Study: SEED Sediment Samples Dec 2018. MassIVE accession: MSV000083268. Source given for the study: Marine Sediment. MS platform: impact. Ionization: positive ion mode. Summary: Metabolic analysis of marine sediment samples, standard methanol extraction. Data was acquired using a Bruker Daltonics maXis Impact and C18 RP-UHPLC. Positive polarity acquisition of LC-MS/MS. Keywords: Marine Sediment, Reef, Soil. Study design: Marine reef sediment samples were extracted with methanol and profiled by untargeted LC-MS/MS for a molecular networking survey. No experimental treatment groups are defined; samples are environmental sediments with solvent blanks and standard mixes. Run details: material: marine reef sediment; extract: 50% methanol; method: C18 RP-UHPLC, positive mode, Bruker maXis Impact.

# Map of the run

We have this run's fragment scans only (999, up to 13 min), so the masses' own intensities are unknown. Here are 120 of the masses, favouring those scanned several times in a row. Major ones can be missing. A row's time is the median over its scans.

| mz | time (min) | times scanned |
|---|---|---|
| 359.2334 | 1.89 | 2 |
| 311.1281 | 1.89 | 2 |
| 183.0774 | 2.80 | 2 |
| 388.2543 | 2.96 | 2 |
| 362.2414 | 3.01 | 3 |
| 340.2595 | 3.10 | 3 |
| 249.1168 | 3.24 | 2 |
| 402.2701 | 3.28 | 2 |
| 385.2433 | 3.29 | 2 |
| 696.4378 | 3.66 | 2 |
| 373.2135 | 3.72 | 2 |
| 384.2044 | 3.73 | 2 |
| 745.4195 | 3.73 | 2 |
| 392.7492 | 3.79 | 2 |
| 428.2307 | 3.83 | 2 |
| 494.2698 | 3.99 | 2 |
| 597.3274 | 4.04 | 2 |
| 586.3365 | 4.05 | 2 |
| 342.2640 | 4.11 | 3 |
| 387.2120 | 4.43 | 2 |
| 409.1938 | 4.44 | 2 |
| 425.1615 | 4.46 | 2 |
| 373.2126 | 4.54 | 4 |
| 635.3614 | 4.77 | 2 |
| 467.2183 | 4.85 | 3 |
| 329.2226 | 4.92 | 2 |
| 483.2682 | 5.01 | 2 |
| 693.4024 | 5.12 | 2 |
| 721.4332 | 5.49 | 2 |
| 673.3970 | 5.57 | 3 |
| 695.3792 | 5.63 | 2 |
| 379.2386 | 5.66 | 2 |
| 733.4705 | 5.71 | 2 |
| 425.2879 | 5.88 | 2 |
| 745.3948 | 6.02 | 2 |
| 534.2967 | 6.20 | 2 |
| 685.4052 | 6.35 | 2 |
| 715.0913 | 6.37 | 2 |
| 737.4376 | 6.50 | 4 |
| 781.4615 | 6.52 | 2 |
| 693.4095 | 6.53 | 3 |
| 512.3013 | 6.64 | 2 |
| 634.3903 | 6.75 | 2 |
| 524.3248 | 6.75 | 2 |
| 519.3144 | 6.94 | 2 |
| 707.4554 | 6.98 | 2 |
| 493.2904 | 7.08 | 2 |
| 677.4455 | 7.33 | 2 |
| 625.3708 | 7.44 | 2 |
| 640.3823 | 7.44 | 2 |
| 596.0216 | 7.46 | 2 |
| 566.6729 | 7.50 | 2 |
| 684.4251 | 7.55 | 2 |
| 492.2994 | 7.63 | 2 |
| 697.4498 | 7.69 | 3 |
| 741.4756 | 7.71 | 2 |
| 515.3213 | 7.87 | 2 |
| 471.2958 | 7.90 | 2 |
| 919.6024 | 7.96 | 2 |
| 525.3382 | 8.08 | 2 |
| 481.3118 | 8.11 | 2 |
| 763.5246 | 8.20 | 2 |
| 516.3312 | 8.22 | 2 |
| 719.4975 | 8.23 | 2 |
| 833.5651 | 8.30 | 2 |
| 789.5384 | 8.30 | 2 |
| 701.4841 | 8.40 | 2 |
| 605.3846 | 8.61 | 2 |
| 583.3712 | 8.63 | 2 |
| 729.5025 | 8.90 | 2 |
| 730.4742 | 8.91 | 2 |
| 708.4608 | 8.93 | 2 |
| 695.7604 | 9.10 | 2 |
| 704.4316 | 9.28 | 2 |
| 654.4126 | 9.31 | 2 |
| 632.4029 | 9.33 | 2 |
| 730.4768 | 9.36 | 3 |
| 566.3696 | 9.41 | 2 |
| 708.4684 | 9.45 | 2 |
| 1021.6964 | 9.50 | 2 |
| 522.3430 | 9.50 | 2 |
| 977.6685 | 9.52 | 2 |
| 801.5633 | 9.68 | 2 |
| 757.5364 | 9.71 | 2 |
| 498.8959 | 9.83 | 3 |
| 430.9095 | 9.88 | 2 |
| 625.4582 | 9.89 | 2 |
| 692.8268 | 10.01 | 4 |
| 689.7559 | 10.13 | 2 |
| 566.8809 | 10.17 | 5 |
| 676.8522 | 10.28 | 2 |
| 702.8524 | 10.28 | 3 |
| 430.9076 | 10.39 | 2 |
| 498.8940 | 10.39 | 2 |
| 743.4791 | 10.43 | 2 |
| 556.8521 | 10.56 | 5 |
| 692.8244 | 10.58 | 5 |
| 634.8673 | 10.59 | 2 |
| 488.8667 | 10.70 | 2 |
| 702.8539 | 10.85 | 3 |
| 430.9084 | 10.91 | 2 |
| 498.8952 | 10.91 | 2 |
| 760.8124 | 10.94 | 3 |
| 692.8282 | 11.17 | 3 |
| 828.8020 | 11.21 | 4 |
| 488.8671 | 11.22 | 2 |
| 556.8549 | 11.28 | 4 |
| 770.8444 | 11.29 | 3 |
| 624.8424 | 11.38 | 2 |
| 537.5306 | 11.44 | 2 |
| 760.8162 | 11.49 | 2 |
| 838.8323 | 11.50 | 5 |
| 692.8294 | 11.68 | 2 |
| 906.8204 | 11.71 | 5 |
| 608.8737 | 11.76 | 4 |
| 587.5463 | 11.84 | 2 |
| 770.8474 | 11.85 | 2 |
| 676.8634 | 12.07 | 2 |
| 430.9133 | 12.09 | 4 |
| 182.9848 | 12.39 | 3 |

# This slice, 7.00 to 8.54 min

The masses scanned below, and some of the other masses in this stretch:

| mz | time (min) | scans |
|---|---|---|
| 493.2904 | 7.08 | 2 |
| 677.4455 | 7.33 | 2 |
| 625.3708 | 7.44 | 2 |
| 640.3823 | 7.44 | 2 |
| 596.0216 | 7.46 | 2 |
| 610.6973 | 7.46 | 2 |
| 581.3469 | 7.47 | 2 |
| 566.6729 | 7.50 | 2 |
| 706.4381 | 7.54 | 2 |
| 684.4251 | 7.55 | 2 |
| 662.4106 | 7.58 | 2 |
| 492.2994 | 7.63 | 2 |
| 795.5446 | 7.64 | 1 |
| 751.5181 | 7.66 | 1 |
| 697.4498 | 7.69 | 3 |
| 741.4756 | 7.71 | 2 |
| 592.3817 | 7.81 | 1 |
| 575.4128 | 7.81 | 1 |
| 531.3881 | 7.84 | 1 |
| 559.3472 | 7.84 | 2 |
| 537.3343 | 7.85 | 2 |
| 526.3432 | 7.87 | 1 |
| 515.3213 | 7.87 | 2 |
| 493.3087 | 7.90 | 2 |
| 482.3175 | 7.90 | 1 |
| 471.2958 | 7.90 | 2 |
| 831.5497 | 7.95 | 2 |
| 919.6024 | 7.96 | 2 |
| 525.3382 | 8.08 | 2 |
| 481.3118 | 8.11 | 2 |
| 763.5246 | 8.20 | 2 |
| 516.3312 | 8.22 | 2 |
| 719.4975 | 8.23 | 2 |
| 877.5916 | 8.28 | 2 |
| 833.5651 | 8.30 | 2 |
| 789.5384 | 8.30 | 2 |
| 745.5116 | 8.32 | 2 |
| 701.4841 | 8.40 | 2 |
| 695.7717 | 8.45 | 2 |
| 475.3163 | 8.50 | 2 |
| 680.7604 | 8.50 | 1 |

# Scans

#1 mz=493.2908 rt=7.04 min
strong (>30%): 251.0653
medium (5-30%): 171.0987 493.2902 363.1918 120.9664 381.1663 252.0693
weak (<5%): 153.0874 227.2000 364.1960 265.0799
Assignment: Ion C22H47NaO8P+, likely [M+Na]+ of C22H47O8P; structure open.
Peak formulas, by exact mass: m/z 171.0987 C7H16NaO3+ | m/z 251.0653 C7H17NaO6P+ | m/z 493.2902 C22H47NaO8P+ (precursor)

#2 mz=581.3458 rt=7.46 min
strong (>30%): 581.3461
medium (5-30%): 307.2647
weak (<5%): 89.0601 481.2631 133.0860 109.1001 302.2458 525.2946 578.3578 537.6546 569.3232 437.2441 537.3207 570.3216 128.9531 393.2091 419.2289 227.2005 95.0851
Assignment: Ion formula probably C33H50NaO7+. A better scan would help confirm this.

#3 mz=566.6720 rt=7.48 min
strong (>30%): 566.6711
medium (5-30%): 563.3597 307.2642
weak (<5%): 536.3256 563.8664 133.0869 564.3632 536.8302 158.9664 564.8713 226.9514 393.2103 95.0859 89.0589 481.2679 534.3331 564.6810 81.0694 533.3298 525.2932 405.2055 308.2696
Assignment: Reads as inorganic or metal-containing ion. A better scan would help confirm this.

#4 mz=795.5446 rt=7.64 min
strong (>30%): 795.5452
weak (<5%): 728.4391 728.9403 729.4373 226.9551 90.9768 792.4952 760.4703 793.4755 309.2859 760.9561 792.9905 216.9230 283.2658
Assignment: Ion formula probably C39H80NaO14+. Another ion of the same compound would help confirm this.

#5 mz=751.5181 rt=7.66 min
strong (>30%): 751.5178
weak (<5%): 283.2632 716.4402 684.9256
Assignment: Ion formula probably C37H76NaO13+. Another ion of the same compound would help confirm this.

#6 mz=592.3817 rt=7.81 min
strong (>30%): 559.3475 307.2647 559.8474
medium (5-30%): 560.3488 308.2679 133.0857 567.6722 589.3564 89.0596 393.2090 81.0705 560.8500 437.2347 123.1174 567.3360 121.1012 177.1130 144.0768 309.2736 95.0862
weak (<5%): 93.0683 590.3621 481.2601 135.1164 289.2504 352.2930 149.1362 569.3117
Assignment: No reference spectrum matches. Formula: undetermined. Fragments with one fitting formula: 144.0768 C5H10N3O2+, 133.0857 C6H13O3+, 121.1012 C9H13+, 89.0596 C4H9O2+.

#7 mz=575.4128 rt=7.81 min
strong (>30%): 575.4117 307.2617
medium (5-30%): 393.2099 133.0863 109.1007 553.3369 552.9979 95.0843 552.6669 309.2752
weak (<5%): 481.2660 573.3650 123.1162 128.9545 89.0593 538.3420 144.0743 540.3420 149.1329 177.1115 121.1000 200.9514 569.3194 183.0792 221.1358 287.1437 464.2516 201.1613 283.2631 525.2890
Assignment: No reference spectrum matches. Formula: undetermined. Fragments with one fitting formula: 133.0863 C6H13O3+, 123.1162 C9H15+, 109.1007 C8H13+, 89.0593 C4H9O2+. Commonly read as 133.0863 (polyethylene glycol unit), though other structures fit.

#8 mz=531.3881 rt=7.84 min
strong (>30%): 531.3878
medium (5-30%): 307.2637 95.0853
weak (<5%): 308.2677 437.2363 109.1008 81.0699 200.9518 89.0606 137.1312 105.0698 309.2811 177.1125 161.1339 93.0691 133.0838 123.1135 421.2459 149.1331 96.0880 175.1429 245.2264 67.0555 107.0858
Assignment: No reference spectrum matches. Formula: undetermined. Fragments with one fitting formula: 109.1008 C8H13+, 107.0858 C8H11+, 105.0698 C8H9+, 95.0853 C7H11+, 81.0699 C6H9+.

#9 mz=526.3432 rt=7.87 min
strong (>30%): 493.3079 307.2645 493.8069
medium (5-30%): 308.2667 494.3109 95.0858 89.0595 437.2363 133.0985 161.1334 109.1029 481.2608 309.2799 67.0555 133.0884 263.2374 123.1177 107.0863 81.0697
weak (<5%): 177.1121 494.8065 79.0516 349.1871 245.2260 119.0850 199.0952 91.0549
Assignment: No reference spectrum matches. Formula: undetermined. Fragments with one fitting formula: 95.0858 C7H11+, 89.0595 C4H9O2+, 81.0697 C6H9+.

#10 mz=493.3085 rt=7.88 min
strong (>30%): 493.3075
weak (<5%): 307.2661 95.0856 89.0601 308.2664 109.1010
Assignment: Ion formula probably C30H41N2O4+. A better scan would help confirm this.

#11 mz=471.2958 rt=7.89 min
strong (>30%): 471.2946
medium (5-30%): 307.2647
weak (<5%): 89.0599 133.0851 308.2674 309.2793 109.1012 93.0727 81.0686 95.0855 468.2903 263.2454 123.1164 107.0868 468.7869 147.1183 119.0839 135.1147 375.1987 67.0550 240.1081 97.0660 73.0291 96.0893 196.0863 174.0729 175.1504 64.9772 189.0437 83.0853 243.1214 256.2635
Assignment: Ion formula probably C25H43O8+.

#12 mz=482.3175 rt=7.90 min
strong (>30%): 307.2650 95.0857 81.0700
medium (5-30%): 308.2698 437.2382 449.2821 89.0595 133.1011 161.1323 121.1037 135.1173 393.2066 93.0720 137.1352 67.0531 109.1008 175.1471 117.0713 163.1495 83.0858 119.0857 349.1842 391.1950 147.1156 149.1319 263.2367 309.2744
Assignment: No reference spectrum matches. Formula: undetermined. Fragments with one fitting formula: 161.1323 C12H17+, 149.1319 C11H17+, 133.1011 C10H13+, 119.0857 C9H11+, 109.1008 C8H13+, 95.0857 C7H11+, 89.0595 C4H9O2+, 83.0858 C6H11+, 81.0700 C6H9+. Commonly read as 89.0595 (polyethylene glycol unit), though other structures fit.

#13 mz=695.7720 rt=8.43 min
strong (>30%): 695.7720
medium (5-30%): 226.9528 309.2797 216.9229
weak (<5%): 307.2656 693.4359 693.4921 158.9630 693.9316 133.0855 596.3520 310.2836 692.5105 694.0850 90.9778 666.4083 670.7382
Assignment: Reads as inorganic or metal-containing ion. A better scan would help confirm this.

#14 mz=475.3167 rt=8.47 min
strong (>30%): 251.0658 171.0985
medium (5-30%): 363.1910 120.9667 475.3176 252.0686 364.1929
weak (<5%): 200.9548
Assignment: Ion C23H49NaO6P+, likely [M+Na]+ of C23H49O6P; structure open.
Peak formulas, by exact mass: m/z 171.0985 C7H16NaO3+ | m/z 251.0658 C7H17NaO6P+ | m/z 363.1910 C15H33NaO6P+ | m/z 475.3176 C23H49NaO6P+ (precursor)

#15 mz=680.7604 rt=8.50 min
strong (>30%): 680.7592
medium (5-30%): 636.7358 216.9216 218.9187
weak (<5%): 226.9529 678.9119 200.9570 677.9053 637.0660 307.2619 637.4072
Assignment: Reads as inorganic or metal-containing ion.

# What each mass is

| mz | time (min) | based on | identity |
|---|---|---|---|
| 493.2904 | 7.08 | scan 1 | probably C22H47O8P [M+Na]+ |
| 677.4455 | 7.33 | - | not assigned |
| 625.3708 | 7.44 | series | probably an ethoxylated polymer, in a series 44.026 Da apart in neutral mass |
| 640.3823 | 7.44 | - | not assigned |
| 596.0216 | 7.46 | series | probably an ethoxylated polymer, in a series 44.026 Da apart in neutral mass |
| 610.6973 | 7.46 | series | probably an ethoxylated polymer, in a series 44.026 Da apart in neutral mass |
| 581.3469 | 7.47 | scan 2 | tentatively C33H50NaO7+, in a PEG-type series, so probably a contaminant |
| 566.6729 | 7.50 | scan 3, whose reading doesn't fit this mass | probably an ethoxylated polymer, in a series 44.026 Da apart in neutral mass |
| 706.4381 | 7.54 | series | probably an ethoxylated polymer, in a series 44.026 Da apart in neutral mass |
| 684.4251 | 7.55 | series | probably an ethoxylated polymer, in a series 44.026 Da apart in neutral mass |
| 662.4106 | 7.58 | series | probably an ethoxylated polymer, in a series 44.026 Da apart in neutral mass |
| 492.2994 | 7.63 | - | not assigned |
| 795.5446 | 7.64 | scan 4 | tentatively C39H80NaO14+ |
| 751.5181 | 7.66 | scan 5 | tentatively C37H76NaO13+ |
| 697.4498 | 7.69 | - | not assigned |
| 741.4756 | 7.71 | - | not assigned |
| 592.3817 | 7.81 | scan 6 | not assigned |
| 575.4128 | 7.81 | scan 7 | not assigned |
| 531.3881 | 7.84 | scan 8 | not assigned |
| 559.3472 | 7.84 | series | probably an ethoxylated polymer, in a series 44.026 Da apart in neutral mass |
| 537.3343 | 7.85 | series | probably an ethoxylated polymer, in a series 44.026 Da apart in neutral mass |
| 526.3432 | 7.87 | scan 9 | not assigned |
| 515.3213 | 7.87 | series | probably an ethoxylated polymer, in a series 44.026 Da apart in neutral mass |
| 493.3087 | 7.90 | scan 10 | tentatively C30H41N2O4+ |
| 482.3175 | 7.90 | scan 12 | not assigned |
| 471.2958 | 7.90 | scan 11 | tentatively C25H43O8+, in a PEG-type series, so probably a contaminant |
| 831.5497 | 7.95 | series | probably an ethoxylated polymer, in a series 44.026 Da apart in neutral mass |
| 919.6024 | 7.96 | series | probably an ethoxylated polymer, in a series 44.026 Da apart in neutral mass |
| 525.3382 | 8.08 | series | probably an ethoxylated polymer, in a series 44.026 Da apart in neutral mass |
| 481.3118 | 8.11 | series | probably an ethoxylated polymer, in a series 44.026 Da apart in neutral mass |
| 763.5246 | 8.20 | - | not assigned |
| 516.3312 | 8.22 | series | probably an ethoxylated polymer, in a series 44.026 Da apart in neutral mass |
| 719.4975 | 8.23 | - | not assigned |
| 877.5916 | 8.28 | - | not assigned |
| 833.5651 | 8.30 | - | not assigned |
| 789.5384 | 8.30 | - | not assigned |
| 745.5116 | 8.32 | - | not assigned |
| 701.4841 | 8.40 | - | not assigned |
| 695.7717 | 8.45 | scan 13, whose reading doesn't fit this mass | not assigned |
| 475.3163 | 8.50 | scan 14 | probably C23H49O6P [M+Na]+ |
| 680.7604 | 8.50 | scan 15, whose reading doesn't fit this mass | not assigned |